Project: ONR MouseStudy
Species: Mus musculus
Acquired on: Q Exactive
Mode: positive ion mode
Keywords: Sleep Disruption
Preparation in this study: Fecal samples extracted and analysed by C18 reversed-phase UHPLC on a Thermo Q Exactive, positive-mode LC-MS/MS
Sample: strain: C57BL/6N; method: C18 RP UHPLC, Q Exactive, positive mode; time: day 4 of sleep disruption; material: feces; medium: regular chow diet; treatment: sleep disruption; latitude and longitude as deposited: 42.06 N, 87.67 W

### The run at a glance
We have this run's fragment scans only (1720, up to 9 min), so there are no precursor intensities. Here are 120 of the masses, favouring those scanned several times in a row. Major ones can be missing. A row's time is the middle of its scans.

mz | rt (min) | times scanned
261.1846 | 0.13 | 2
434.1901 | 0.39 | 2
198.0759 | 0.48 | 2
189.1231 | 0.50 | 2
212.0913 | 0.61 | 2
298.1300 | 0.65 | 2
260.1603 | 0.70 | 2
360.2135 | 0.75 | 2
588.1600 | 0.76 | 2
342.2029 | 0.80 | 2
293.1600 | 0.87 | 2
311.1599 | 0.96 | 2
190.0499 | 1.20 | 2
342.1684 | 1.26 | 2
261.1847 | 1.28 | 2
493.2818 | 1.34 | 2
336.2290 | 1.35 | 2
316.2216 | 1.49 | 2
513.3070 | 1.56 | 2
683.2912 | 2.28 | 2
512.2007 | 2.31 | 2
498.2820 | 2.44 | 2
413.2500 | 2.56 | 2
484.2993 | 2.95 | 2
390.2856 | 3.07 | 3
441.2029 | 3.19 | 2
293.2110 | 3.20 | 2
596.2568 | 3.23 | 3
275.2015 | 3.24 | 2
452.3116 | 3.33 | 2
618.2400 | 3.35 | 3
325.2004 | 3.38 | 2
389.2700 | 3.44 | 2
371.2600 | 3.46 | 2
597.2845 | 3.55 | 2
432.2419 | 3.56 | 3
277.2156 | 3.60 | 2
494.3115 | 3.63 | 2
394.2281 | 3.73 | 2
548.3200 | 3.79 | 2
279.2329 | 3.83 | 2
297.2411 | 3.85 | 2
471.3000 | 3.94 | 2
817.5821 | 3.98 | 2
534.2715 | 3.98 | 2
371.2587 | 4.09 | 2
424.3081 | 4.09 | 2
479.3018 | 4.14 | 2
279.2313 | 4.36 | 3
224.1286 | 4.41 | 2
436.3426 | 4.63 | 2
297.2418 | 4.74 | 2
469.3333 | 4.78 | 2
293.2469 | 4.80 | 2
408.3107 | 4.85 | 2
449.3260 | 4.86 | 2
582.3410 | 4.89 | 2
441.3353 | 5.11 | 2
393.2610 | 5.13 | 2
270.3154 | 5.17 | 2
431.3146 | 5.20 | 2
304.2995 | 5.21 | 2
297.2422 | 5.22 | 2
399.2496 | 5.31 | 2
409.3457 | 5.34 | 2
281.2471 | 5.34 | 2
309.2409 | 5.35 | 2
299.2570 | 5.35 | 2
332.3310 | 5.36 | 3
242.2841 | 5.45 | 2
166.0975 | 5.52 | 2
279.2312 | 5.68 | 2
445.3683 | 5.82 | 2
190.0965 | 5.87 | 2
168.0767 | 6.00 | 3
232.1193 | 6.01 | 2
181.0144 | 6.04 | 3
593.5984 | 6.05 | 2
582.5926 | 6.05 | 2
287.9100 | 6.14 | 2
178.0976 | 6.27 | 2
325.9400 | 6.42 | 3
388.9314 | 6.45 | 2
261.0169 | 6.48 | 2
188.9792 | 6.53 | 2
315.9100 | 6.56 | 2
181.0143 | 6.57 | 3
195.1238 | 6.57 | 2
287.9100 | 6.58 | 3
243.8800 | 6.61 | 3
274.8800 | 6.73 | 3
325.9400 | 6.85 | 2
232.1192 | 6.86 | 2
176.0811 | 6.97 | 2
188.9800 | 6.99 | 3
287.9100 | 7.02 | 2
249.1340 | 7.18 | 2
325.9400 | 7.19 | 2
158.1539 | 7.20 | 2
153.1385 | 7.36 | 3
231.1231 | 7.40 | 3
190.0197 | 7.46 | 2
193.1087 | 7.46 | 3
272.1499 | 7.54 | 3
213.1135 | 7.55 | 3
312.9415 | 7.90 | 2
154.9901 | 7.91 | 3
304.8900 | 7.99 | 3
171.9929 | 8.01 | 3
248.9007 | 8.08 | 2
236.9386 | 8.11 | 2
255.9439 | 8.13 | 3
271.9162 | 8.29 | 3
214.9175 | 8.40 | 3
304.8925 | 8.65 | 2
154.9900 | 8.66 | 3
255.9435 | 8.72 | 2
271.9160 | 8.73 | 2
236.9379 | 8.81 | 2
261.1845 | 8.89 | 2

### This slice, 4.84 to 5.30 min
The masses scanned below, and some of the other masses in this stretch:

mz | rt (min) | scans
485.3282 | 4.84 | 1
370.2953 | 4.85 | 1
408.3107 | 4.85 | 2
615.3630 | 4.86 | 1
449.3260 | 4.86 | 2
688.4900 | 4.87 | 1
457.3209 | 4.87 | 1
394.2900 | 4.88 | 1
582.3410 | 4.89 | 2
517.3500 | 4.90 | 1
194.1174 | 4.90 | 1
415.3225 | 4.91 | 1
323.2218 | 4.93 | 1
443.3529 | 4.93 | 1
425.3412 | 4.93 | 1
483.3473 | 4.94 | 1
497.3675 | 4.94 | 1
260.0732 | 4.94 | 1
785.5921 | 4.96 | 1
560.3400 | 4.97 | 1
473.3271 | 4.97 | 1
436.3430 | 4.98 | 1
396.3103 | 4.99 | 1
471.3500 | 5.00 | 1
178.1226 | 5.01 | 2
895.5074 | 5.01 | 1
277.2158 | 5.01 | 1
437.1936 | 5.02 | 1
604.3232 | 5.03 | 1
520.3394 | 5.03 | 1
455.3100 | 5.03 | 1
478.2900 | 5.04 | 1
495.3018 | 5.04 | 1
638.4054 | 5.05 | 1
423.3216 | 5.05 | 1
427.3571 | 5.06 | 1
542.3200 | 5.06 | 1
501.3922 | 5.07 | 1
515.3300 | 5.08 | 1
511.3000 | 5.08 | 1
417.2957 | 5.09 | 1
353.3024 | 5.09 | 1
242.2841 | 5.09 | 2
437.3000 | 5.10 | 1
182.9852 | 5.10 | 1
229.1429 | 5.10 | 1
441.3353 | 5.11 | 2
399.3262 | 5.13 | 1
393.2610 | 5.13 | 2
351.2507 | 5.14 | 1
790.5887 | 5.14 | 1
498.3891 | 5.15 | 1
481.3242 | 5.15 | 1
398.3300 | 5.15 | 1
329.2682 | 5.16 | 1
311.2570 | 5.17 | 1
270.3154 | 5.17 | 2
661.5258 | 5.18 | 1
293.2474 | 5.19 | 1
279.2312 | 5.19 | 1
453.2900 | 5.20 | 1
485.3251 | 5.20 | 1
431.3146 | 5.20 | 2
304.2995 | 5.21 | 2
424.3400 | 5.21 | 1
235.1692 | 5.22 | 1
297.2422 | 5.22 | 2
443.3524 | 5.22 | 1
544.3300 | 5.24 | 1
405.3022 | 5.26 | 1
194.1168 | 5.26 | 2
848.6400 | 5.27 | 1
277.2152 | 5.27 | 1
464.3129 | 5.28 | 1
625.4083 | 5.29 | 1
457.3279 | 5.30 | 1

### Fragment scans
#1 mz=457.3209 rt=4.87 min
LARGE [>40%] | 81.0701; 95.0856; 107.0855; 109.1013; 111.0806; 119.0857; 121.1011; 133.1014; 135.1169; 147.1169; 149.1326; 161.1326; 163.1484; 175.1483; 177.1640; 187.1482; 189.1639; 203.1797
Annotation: Formula candidates: C31H41N2O+ 0.31. Low-mass fragments fit 163.1484 C12H19+, 161.1326 C12H17+, 149.1326 C11H17+, 147.1169 C11H15+, 135.1169 C10H15+, 133.1014 C10H13+, 121.1011 C9H13+, 119.0857 C9H11+, 109.1013 C8H13+, 107.0855 C8H11+, 95.0856 C7H11+, 81.0701 C6H9+.

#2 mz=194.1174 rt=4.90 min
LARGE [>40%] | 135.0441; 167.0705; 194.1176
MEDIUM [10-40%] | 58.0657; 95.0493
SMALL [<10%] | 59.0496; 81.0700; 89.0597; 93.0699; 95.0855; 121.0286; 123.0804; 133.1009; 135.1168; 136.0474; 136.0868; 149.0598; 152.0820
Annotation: Composition C11H16NO2+; not identified further. Confidence 0.97.
Peak assignments:
- 58.0657: C3H8N+
- 81.0700: C6H9+
- 95.0493: C6H7O+ (C5H9NO lost)
- 95.0855: C7H11+ (C4H5NO2 lost)
- 123.0804: C8H11O+ (C3H5NO lost)
- 135.0441: C8H7O2+ (C3H9N lost)
- 149.0598: C9H9O2+ (C2H7N lost)
- 194.1176: precursor

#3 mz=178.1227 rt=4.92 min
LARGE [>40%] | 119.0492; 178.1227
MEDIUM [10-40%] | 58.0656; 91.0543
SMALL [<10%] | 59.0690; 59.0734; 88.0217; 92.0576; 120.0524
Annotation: Composition C11H16NO+; not identified further. Confidence 1.00. Class: Benzene and substituted derivatives.
Peak assignments:
- 58.0656: C3H8N+
- 91.0543: C7H7+ (C4H9NO lost)
- 119.0492: C8H7O+ (C3H9N lost)
- 178.1227: precursor
Candidates for C11H16NO [M]+, with the chance of each:
- 34% (3-formylphenyl)methyl-trimethylazanium, C[N+](C)(C)Cc1cccc(C=O)c1
- 27% (2-formylphenyl)methyl-trimethylazanium, C[N+](C)(C)Cc1ccccc1C=O
- 16% trimethyl(phenacyl)azanium, C[N+](C)(C)CC(=O)c1ccccc1
- 4% (4-formylphenyl)methyl-trimethylazanium, C[N+](C)(C)Cc1ccc(C=O)cc1
- 19% something else

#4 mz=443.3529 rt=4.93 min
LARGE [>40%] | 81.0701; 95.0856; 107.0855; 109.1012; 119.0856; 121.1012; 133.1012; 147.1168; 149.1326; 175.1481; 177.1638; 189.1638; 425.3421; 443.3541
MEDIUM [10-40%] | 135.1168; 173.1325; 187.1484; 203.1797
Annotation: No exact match. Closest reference: 22-Hydoxy-2-hopen-1-one, CC(C)(O)C1CCC2(C)C1CCC1(C)C2CCC2C3(C)C(=O)C=CC(C)(C)C3CCC21C ([M+H]+ 441.3727), shifted by +1.9793 (+O -CH2). So [M+H]+ of C29H46O3. The scaffold is a hypothesis.
Peak assignments:
- 81.0701: C6H9+
- 95.0856: C7H11+
- 107.0855: C8H11+
- 109.1012: C8H13+
- 119.0856: C9H11+
- 121.1012: C9H13+
- 133.1012: C10H13+
- 135.1168: C10H15+
- 147.1168: C11H15+
- 149.1326: C11H17+
- 173.1325: C13H17+
- 175.1481: C13H19+
- 177.1638: C13H21+
- 187.1484: C14H19+
- 189.1638: C14H21+
- 203.1797: C15H23+
- 425.3421: C29H45O2+ (H2O lost)
- 443.3541: precursor

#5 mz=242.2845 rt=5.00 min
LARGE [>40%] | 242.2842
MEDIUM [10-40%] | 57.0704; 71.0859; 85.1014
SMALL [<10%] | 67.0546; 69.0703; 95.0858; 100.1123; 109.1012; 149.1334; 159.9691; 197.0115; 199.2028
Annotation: Composition C16H36N+; not identified further. Confidence 1.00. Class: Organonitrogen compounds.
Peak assignments:
- 57.0704: C4H9+
- 69.0703: C5H9+
- 71.0859: C5H11+
- 85.1014: C6H13+
- 100.1123: C6H14N+
- 242.2842: precursor

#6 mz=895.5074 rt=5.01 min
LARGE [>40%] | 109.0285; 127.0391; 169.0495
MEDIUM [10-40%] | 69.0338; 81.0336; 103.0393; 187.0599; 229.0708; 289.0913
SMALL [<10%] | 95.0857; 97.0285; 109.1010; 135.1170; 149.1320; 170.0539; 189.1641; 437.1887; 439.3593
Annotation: Ion C47H75O16+, likely [M+H]+ of C47H74O16; structure open. Confidence 0.87.
Peak assignments:
- 69.0338: C4H5O+
- 81.0336: C5H5O+
- 95.0857: C7H11+
- 97.0285: C5H5O2+
- 103.0393: C4H7O3+
- 109.0285: C6H5O2+
- 109.1010: C8H13+
- 127.0391: C6H7O3+
- 135.1170: C10H15+
- 169.0495: C8H9O4+
- 187.0599: C8H11O5+
- 189.1641: C14H21+
- 229.0708: C10H13O6+
- 289.0913: C12H17O8+
- 439.3593: C30H47O2+

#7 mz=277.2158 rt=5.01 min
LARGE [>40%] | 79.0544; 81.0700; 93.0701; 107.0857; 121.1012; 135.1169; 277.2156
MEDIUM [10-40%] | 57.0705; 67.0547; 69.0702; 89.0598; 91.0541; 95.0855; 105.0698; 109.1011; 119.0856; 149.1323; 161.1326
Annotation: Composition C18H29O2+; not identified further. Confidence 1.00. Class: Fatty Acyls.
Peak assignments:
- 57.0705: C4H9+
- 67.0547: C5H7+
- 69.0702: C5H9+
- 79.0544: C6H7+
- 81.0700: C6H9+
- 91.0541: C7H7+
- 93.0701: C7H9+
- 95.0855: C7H11+
- 105.0698: C8H9+
- 107.0857: C8H11+
- 109.1011: C8H13+
- 119.0856: C9H11+
- 121.1012: C9H13+
- 135.1169: C10H15+
- 149.1323: C11H17+
- 161.1326: C12H17+
- 277.2156: precursor

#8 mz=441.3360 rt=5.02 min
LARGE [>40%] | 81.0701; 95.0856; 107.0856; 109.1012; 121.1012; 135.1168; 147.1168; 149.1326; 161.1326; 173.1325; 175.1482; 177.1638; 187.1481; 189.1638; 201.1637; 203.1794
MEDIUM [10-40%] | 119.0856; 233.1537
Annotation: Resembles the [M+H-2H2O]+ spectrum of Obeticholic acid (CCC1C(O)C2C3CCC(C(C)CCC(=O)O)C3(C)CCC2C2(C)CCC(O)CC12, m/z 385.3101); the precursor differs by +C3H4O. Ion formula C29H45O3+. The formula is firmer than the structure.
Peak assignments:
- 81.0701: C6H9+
- 95.0856: C7H11+
- 107.0856: C8H11+
- 109.1012: C8H13+
- 119.0856: C9H11+
- 121.1012: C9H13+
- 135.1168: C10H15+
- 147.1168: C11H15+
- 149.1326: C11H17+
- 161.1326: C12H17+
- 173.1325: C13H17+
- 175.1482: C13H19+
- 177.1638: C13H21+
- 187.1481: C14H19+
- 189.1638: C14H21+
- 201.1637: C15H21+
- 203.1794: C15H23+
- 233.1537: C15H21O2+

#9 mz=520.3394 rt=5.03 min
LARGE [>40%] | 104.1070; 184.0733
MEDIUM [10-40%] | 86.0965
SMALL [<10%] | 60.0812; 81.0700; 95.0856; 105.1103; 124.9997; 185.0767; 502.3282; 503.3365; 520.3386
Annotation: Level 3: LPC 18:2 | C26H50NO7P | [M+H]+.
Peak assignments:
- 60.0812: C3H10N+
- 86.0965: C5H12N+
- 104.1070: C5H14NO+
- 124.9997: C2H6O4P+
- 184.0733: C5H15NO4P+
- 520.3386: precursor

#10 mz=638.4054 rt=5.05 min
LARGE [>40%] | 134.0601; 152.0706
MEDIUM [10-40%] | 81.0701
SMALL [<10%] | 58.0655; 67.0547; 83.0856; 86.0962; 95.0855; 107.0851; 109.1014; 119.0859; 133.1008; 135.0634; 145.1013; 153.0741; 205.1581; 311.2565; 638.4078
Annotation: Composition C38H56NO7+; not identified further. Confidence 0.98. Class: Prenol lipids.
Peak assignments:
- 81.0701: C6H9+
- 95.0855: C7H11+
- 107.0851: C8H11+
- 134.0601: C8H8NO+
- 152.0706: C8H10NO2+
- 638.4078: precursor

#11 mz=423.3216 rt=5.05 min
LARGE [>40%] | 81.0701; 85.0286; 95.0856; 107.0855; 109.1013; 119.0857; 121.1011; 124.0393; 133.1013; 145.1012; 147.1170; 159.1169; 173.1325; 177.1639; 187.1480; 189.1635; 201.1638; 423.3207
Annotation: Formula candidates: C24H43N2O4+ 0.67. If right, neutral C24H42N2O4, [M+H]+. Under C24H43N2O4+: peaks explained: 201.1638 C15H21+, 189.1635 C14H21+, 187.1480 C14H19+, 177.1639 C13H21+, 173.1325 C13H17+, 159.1169 C12H15+, 147.1170 C11H15+, 145.1012 C11H13+, 133.1013 C10H13+, 124.0393 C6H6NO2+, 121.1011 C9H13+, 119.0857 C9H11+, 109.1013 C8H13+, 107.0855 C8H11+, 95.0856 C7H11+, 85.0286 C4H5O2+, 81.0701 C6H9+.

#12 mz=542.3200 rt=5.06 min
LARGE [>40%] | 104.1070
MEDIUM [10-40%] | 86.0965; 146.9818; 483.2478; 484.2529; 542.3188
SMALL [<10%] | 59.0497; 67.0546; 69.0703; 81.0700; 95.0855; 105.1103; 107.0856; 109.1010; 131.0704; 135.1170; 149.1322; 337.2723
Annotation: Elutes with scan 9, and the two masses fit one molecule, C26H50NO7P, as [M+H]+ there and [M+Na]+ here. The ion is then C26H50NNaO7P+.
Peak assignments:
- 59.0497: C3H7O+
- 67.0546: C5H7+
- 81.0700: C6H9+
- 86.0965: C5H12N+
- 95.0855: C7H11+
- 104.1070: C5H14NO+
- 131.0704: C6H11O3+
- 146.9818: C2H5NaO4P+
- 483.2478: C23H41NaO7P+ (C3H9N lost)
- 542.3188: precursor

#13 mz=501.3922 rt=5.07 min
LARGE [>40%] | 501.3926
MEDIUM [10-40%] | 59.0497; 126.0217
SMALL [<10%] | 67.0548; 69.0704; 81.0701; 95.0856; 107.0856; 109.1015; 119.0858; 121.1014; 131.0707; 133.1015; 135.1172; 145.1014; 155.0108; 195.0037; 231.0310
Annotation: Low-mass fragments fit 145.1014 C11H13+, 135.1172 C10H15+, 133.1015 C10H13+, 131.0707 C6H11O3+, 121.1014 C9H13+, 119.0858 C9H11+, 109.1015 C8H13+, 107.0856 C8H11+, 95.0856 C7H11+, 81.0701 C6H9+, 69.0704 C5H9+, 67.0548 C5H7+, 59.0497 C3H7O+.

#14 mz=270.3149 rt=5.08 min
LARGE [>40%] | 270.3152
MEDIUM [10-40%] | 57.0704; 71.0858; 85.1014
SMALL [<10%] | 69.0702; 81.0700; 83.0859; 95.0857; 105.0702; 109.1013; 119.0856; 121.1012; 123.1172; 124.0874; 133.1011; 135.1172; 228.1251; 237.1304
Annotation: Composition C18H40N+; not identified further. Confidence 1.00. Class: Organonitrogen compounds. Possibly formed in the source.
Peak assignments:
- 57.0704: C4H9+
- 69.0702: C5H9+
- 71.0858: C5H11+
- 83.0859: C6H11+
- 85.1014: C6H13+
- 270.3152: precursor

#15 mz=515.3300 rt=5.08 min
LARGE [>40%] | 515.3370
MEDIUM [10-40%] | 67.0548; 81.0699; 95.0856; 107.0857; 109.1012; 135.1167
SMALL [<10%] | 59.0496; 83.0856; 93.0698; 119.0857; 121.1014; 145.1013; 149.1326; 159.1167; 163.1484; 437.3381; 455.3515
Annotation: Formula candidates: C30H47N2O3S+ 0.14. Low-mass fragments fit 163.1484 C12H19+, 159.1167 C12H15+, 149.1326 C11H17+, 145.1013 C11H13+, 135.1167 C10H15+, 121.1014 C9H13+, 119.0857 C9H11+, 109.1012 C8H13+, 107.0857 C8H11+, 95.0856 C7H11+, 93.0698 C7H9+, 83.0856 C6H11+, 81.0699 C6H9+, 67.0548 C5H7+, 59.0496 C3H7O+.

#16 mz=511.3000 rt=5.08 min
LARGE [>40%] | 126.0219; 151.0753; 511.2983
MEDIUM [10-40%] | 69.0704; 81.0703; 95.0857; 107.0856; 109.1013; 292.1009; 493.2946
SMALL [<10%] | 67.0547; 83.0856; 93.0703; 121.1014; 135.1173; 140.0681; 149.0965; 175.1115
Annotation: Formula candidates: C26H43N2O8+ 0.15. Low-mass fragments fit 149.0965 C10H13O+, 135.1173 C10H15+, 121.1014 C9H13+, 109.1013 C8H13+, 107.0856 C8H11+, 95.0857 C7H11+, 93.0703 C7H9+, 83.0856 C6H11+, 81.0703 C6H9+, 69.0704 C5H9+, 67.0547 C5H7+.

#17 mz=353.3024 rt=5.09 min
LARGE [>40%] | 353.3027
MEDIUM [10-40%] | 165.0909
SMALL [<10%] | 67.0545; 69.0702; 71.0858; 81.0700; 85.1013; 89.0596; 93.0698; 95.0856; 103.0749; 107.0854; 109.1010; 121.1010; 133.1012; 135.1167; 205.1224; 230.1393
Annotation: Best ion formula, uncertain: C22H41O3+. The call may need more than this one scan. Confidence 0.55.
Peak assignments:
- 67.0545: C5H7+
- 69.0702: C5H9+
- 71.0858: C5H11+
- 81.0700: C6H9+
- 85.1013: C6H13+
- 93.0698: C7H9+
- 95.0856: C7H11+
- 103.0749: C5H11O2+
- 107.0854: C8H11+
- 109.1010: C8H13+
- 121.1010: C9H13+
- 133.1012: C10H13+
- 135.1167: C10H15+
- 165.0909: C10H13O2+
- 353.3027: precursor

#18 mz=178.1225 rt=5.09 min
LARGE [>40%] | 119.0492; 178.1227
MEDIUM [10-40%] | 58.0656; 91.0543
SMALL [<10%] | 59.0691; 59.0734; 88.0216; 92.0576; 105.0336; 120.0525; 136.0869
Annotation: Composition C11H16NO+; not identified further. Confidence 1.00. Class: Benzene and substituted derivatives.
Peak assignments:
- 58.0656: C3H8N+
- 91.0543: C7H7+ (C4H9NO lost)
- 119.0492: C8H7O+ (C3H9N lost)
- 178.1227: precursor
Candidates for C11H16NO [M]+, with the chance of each:
- 34% (3-formylphenyl)methyl-trimethylazanium, C[N+](C)(C)Cc1cccc(C=O)c1
- 27% (2-formylphenyl)methyl-trimethylazanium, C[N+](C)(C)Cc1ccccc1C=O
- 16% trimethyl(phenacyl)azanium, C[N+](C)(C)CC(=O)c1ccccc1
- 4% (4-formylphenyl)methyl-trimethylazanium, C[N+](C)(C)Cc1ccc(C=O)cc1
- 19% something else

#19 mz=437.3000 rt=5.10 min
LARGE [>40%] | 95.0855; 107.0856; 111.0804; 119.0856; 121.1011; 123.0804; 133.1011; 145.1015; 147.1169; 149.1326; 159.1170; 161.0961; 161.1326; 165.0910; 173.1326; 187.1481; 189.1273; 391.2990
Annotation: Formula candidates: C24H41N2O5+ 0.67; C22H46O6P+ 0.28. If right, neutral C24H40N2O5, [M+H]+. Under C24H41N2O5+: peaks explained: 189.1273 C13H17O+, 187.1481 C14H19+, 173.1326 C13H17+, 165.0910 C10H13O2+, 161.1326 C12H17+, 161.0961 C11H13O+, 159.1170 C12H15+, 149.1326 C11H17+, 147.1169 C11H15+, 145.1015 C11H13+, 133.1011 C10H13+, 123.0804 C8H11O+, 121.1011 C9H13+, 119.0856 C9H11+, 111.0804 C7H11O+, 107.0856 C8H11+, 95.0855 C7H11+.

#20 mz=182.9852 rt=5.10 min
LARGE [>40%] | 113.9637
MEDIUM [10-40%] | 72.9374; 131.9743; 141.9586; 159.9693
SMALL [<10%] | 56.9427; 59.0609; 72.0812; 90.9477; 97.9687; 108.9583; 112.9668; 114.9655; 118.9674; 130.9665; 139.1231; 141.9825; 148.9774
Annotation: Likely inorganic or metal-containing ion. Confidence 0.80.

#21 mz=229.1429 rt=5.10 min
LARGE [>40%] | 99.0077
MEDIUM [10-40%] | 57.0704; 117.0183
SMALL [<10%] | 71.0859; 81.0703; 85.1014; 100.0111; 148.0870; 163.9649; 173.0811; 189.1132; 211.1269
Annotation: Ion C12H21O4+, likely [M+H]+ of C12H20O4; structure open. Confidence 0.99. Class: Fatty Acyls.
Peak assignments:
- 57.0704: C4H9+
- 99.0077: C4H3O3+
- 117.0183: C4H5O4+

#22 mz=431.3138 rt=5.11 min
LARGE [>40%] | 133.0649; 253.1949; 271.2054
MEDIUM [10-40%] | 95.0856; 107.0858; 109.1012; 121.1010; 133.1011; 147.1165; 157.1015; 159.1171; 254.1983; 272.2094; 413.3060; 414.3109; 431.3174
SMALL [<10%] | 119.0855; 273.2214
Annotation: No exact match. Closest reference: diosgenin, CC1CCC2(OC1)OC1CC3C4CC=C5CC(O)CCC5(C)C4CCC3(C)C1C2C ([M+H]+ 415.3207), shifted by +15.9949 (+O). Likely C27H42O4, observed as [M+H]+. Treat the relationship as a lead only.
Peak assignments:
- 95.0856: C7H11+
- 107.0858: C8H11+
- 109.1012: C8H13+
- 119.0855: C9H11+
- 121.1010: C9H13+
- 133.0649: C9H9O+
- 133.1011: C10H13+
- 147.1165: C11H15+
- 157.1015: C12H13+
- 159.1171: C12H15+
- 253.1949: C19H25+
- 271.2054: C19H27O+
- 431.3174: precursor

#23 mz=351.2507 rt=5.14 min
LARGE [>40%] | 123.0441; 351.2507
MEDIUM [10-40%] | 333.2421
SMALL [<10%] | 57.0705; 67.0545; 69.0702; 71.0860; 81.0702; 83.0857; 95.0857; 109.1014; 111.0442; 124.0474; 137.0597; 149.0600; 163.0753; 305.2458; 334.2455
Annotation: Best ion formula, uncertain: C21H35O4+. This scan alone may not settle the call. Confidence 0.74.
Peak assignments:
- 95.0857: C7H11+
- 123.0441: C7H7O2+
- 163.0753: C10H11O2+
- 333.2421: C21H33O3+ (H2O lost)
- 351.2507: precursor

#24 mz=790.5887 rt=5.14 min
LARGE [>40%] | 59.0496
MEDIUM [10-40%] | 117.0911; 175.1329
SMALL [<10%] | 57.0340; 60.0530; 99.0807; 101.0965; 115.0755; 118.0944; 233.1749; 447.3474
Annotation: [M+NH4]+ of C39H80O14, probably CC(O)COC(C)COC(C)COC(C)COC(C)COC(C)COC(C)COC(C)COC(C)COC(C)COC(C)COC(C)COC(C)CO. Confidence 0.77. Class: Organooxygen compounds.
Peak assignments:
- 57.0340: C3H5O+
- 59.0496: C3H7O+
- 115.0755: C6H11O2+
- 117.0911: C6H13O2+
- 175.1329: C9H19O3+
Candidates for C39H80O14 [M+NH4]+, with the chance of each:
- 77% CC(O)COC(C)COC(C)COC(C)COC(C)COC(C)COC(C)COC(C)COC(C)COC(C)COC(C)COC(C)COC(C)CO
- 23% something else

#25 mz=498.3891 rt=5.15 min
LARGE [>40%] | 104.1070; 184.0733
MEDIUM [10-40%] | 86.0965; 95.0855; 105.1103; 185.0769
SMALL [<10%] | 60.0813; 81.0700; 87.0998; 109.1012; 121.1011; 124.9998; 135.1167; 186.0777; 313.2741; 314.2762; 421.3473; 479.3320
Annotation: Low-mass fragments fit 109.1012 C8H13+, 104.1070 C5H14NO+, 95.0855 C7H11+, 86.0965 C5H12N+, 60.0813 C3H10N+. Often a marker: 104.1070 (choline); isomers are possible.

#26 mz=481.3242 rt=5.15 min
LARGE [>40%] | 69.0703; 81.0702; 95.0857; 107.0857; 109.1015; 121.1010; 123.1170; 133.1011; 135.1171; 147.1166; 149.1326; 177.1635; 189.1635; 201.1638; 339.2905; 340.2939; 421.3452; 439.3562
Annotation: Low-mass fragments fit 149.1326 C11H17+, 147.1166 C11H15+, 135.1171 C10H15+, 133.1011 C10H13+, 123.1170 C9H15+, 121.1010 C9H13+, 109.1015 C8H13+, 107.0857 C8H11+, 95.0857 C7H11+, 81.0702 C6H9+, 69.0703 C5H9+.

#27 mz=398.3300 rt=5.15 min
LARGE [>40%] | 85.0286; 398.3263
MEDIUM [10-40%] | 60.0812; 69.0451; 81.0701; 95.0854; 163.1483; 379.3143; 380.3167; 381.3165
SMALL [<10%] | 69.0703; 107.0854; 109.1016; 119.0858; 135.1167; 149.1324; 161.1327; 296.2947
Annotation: Low-mass fragments fit 163.1483 C12H19+, 161.1327 C12H17+, 149.1324 C11H17+, 135.1167 C10H15+, 119.0858 C9H11+, 109.1016 C8H13+, 107.0854 C8H11+, 95.0854 C7H11+, 85.0286 C4H5O2+, 81.0701 C6H9+, 69.0703 C5H9+, 69.0451 C3H5N2+, 60.0812 C3H10N+. Often a marker: 85.0286 (the acylcarnitine marker); isomers are possible.

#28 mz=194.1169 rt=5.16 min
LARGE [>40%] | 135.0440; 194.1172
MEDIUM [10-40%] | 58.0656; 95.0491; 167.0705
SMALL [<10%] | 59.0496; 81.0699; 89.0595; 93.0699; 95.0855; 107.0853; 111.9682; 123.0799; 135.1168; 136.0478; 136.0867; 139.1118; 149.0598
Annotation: Composition C11H16NO2+; not identified further. Confidence 0.97.
Peak assignments:
- 58.0656: C3H8N+
- 59.0496: C3H7O+
- 81.0699: C6H9+
- 93.0699: C7H9+
- 95.0491: C6H7O+ (C5H9NO lost)
- 95.0855: C7H11+ (C4H5NO2 lost)
- 107.0853: C8H11+ (C3H5NO2 lost)
- 123.0799: C8H11O+ (C3H5NO lost)
- 135.0440: C8H7O2+ (C3H9N lost)
- 135.1168: C10H15+ (CHNO2 lost)
- 139.1118: C9H15O+ (C2HNO lost)
- 149.0598: C9H9O2+ (C2H7N lost)
- 194.1172: precursor

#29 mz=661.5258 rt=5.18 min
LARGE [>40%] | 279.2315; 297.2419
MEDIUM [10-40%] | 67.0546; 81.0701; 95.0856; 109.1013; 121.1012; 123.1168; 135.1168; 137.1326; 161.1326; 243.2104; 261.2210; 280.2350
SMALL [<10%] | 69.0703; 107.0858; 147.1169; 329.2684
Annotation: Formula candidates: C37H73O9+ 0.60; C36H74N2O6P+ 0.13. If right, neutral C37H72O9, [M+H]+. Under C37H73O9+: fragments: 329.2684 C19H37O4+, 297.2419 C18H33O3+, 279.2315 C18H31O2+, 261.2210 C18H29O+, 243.2104 C18H27+, 161.1326 C12H17+, 147.1169 C11H15+, 137.1326 C10H17+, 135.1168 C10H15+, 123.1168 C9H15+, 121.1012 C9H13+, 109.1013 C8H13+, 107.0858 C8H11+, 95.0856 C7H11+, 81.0701 C6H9+, 69.0703 C5H9+, 67.0546 C5H7+.

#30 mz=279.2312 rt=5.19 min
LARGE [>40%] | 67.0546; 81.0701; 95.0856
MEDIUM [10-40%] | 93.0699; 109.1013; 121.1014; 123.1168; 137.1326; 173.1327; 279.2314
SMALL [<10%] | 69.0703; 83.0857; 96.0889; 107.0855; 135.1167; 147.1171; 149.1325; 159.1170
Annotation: Composition C18H31O2+; not identified further. Confidence 1.00. Class: Fatty Acyls.
Peak assignments:
- 67.0546: C5H7+
- 69.0703: C5H9+
- 81.0701: C6H9+
- 83.0857: C6H11+
- 93.0699: C7H9+
- 95.0856: C7H11+
- 107.0855: C8H11+
- 109.1013: C8H13+
- 121.1014: C9H13+
- 123.1168: C9H15+
- 135.1167: C10H15+
- 137.1326: C10H17+
- 147.1171: C11H15+
- 149.1325: C11H17+
- 279.2314: precursor

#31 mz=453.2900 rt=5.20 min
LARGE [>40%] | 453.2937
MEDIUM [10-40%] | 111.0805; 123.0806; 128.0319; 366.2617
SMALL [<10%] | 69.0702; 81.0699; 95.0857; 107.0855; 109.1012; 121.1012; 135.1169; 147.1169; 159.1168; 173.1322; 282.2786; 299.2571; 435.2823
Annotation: Low-mass fragments fit 173.1322 C13H17+, 159.1168 C12H15+, 147.1169 C11H15+, 135.1169 C10H15+, 121.1012 C9H13+, 109.1012 C8H13+, 107.0855 C8H11+, 95.0857 C7H11+, 81.0699 C6H9+, 69.0702 C5H9+.

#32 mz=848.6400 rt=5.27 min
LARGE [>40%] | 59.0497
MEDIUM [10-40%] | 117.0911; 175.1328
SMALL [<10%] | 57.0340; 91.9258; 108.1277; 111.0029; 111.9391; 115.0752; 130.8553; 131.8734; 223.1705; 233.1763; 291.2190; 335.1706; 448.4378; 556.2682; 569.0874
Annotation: Low-mass fragments fit 59.0497 C3H7O+, 57.0340 C3H5O+.

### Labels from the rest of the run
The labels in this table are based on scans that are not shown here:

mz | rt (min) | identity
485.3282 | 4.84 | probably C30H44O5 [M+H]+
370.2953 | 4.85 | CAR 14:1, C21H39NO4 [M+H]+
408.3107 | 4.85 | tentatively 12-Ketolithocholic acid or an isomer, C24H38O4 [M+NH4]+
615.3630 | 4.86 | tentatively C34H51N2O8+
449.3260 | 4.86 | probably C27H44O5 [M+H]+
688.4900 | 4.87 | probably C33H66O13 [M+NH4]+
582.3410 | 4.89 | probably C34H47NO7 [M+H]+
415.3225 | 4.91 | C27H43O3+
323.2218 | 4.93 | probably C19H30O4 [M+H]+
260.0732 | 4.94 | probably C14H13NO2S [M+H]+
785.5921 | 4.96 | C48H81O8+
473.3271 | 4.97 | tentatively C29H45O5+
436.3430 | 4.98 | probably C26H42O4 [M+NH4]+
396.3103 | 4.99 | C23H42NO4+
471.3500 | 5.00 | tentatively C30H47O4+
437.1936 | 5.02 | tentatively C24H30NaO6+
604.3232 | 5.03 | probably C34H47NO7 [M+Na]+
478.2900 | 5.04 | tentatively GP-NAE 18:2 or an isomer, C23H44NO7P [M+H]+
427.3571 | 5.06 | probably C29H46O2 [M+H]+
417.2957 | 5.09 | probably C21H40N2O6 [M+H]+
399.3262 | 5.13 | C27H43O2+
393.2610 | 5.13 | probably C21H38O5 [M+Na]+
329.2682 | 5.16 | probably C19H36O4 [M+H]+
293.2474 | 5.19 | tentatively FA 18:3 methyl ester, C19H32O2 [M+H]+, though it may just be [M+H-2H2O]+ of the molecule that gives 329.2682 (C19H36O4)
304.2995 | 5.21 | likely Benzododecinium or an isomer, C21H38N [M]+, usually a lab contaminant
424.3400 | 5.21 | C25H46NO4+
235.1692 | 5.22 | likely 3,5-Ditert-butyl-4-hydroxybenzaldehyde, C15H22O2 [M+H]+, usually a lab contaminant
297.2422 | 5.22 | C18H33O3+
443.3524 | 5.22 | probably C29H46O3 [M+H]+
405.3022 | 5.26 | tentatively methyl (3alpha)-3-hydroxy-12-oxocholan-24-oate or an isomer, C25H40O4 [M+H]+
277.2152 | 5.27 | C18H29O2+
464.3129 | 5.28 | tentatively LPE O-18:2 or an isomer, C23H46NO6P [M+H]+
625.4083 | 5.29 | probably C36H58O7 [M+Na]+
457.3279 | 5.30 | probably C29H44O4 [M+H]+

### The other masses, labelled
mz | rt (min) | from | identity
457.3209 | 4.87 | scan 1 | unknown
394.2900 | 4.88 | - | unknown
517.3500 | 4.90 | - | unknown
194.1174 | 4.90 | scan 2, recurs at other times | C11H16NO2+ (perhaps background, or a peak's tail)
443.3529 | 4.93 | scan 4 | probably C29H46O3 [M+H]+
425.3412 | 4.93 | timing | probably [M+H-H2O]+ of the molecule that gives 443.3529 (C29H46O3)
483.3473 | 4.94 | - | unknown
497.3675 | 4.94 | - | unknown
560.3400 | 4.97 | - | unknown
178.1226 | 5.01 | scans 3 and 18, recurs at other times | C11H16NO+ (perhaps background, or a peak's tail)
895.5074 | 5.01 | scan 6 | probably C47H74O16 [M+H]+
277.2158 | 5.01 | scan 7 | C18H29O2+
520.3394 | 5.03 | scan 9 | LPC 18:2, C26H50NO7P [M+H]+
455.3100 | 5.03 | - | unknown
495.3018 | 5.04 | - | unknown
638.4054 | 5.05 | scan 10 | C38H56NO7+
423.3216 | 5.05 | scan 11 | unknown
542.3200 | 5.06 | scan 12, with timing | probably [M+Na]+ of the molecule that gives 520.3394 (LPC 18:2)
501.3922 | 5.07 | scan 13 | unknown
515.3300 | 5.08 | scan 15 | unknown
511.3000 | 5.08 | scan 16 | unknown
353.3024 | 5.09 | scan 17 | tentatively C22H41O3+
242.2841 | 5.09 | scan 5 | C16H36N+
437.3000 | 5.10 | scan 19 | unknown
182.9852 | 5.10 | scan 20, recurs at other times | probably an inorganic or metal-containing ion (perhaps background, or a peak's tail)
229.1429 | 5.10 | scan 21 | probably C12H20O4 [M+H]+
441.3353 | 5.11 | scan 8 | C29H45O3+
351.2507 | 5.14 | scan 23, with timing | tentatively C21H35O4+, though it may just be [M+Na]+ of the molecule that gives 329.2682 (C19H36O4)
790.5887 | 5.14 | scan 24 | likely CC(O)COC(C)COC(C)COC(C)COC(C)COC(C)COC(C)COC(C)COC(C)COC(C)COC(C)COC(C)COC(C)CO, C39H80O14 [M+NH4]+, usually a lab contaminant
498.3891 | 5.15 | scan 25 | unknown
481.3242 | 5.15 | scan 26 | unknown
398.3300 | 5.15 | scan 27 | unknown
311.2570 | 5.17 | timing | probably [M+H-H2O]+ of the molecule that gives 329.2682 (C19H36O4)
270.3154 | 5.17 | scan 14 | C18H40N+
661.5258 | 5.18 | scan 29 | unknown
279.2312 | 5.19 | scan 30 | C18H31O2+
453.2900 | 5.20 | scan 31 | unknown
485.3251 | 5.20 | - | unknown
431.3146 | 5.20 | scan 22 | probably C27H42O4 [M+H]+
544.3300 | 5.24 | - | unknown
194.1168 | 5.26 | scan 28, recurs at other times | C11H16NO2+ (perhaps background, or a peak's tail)
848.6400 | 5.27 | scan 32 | unknown

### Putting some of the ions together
- At 4.93 min, 2 masses probably come from one molecule, C29H46O3: 443.3529 [M+H]+ and 425.3412 [M+H-H2O]+.
- At 5.03 min, 2 masses probably come from one molecule, LPC 18:2 (C26H50NO7P): 520.3394 [M+H]+ and 542.3200 [M+Na]+.
- At 5.16 min, 2 masses probably come from one molecule, C19H36O4: 329.2682 [M+H]+ and 311.2570 [M+H-H2O]+.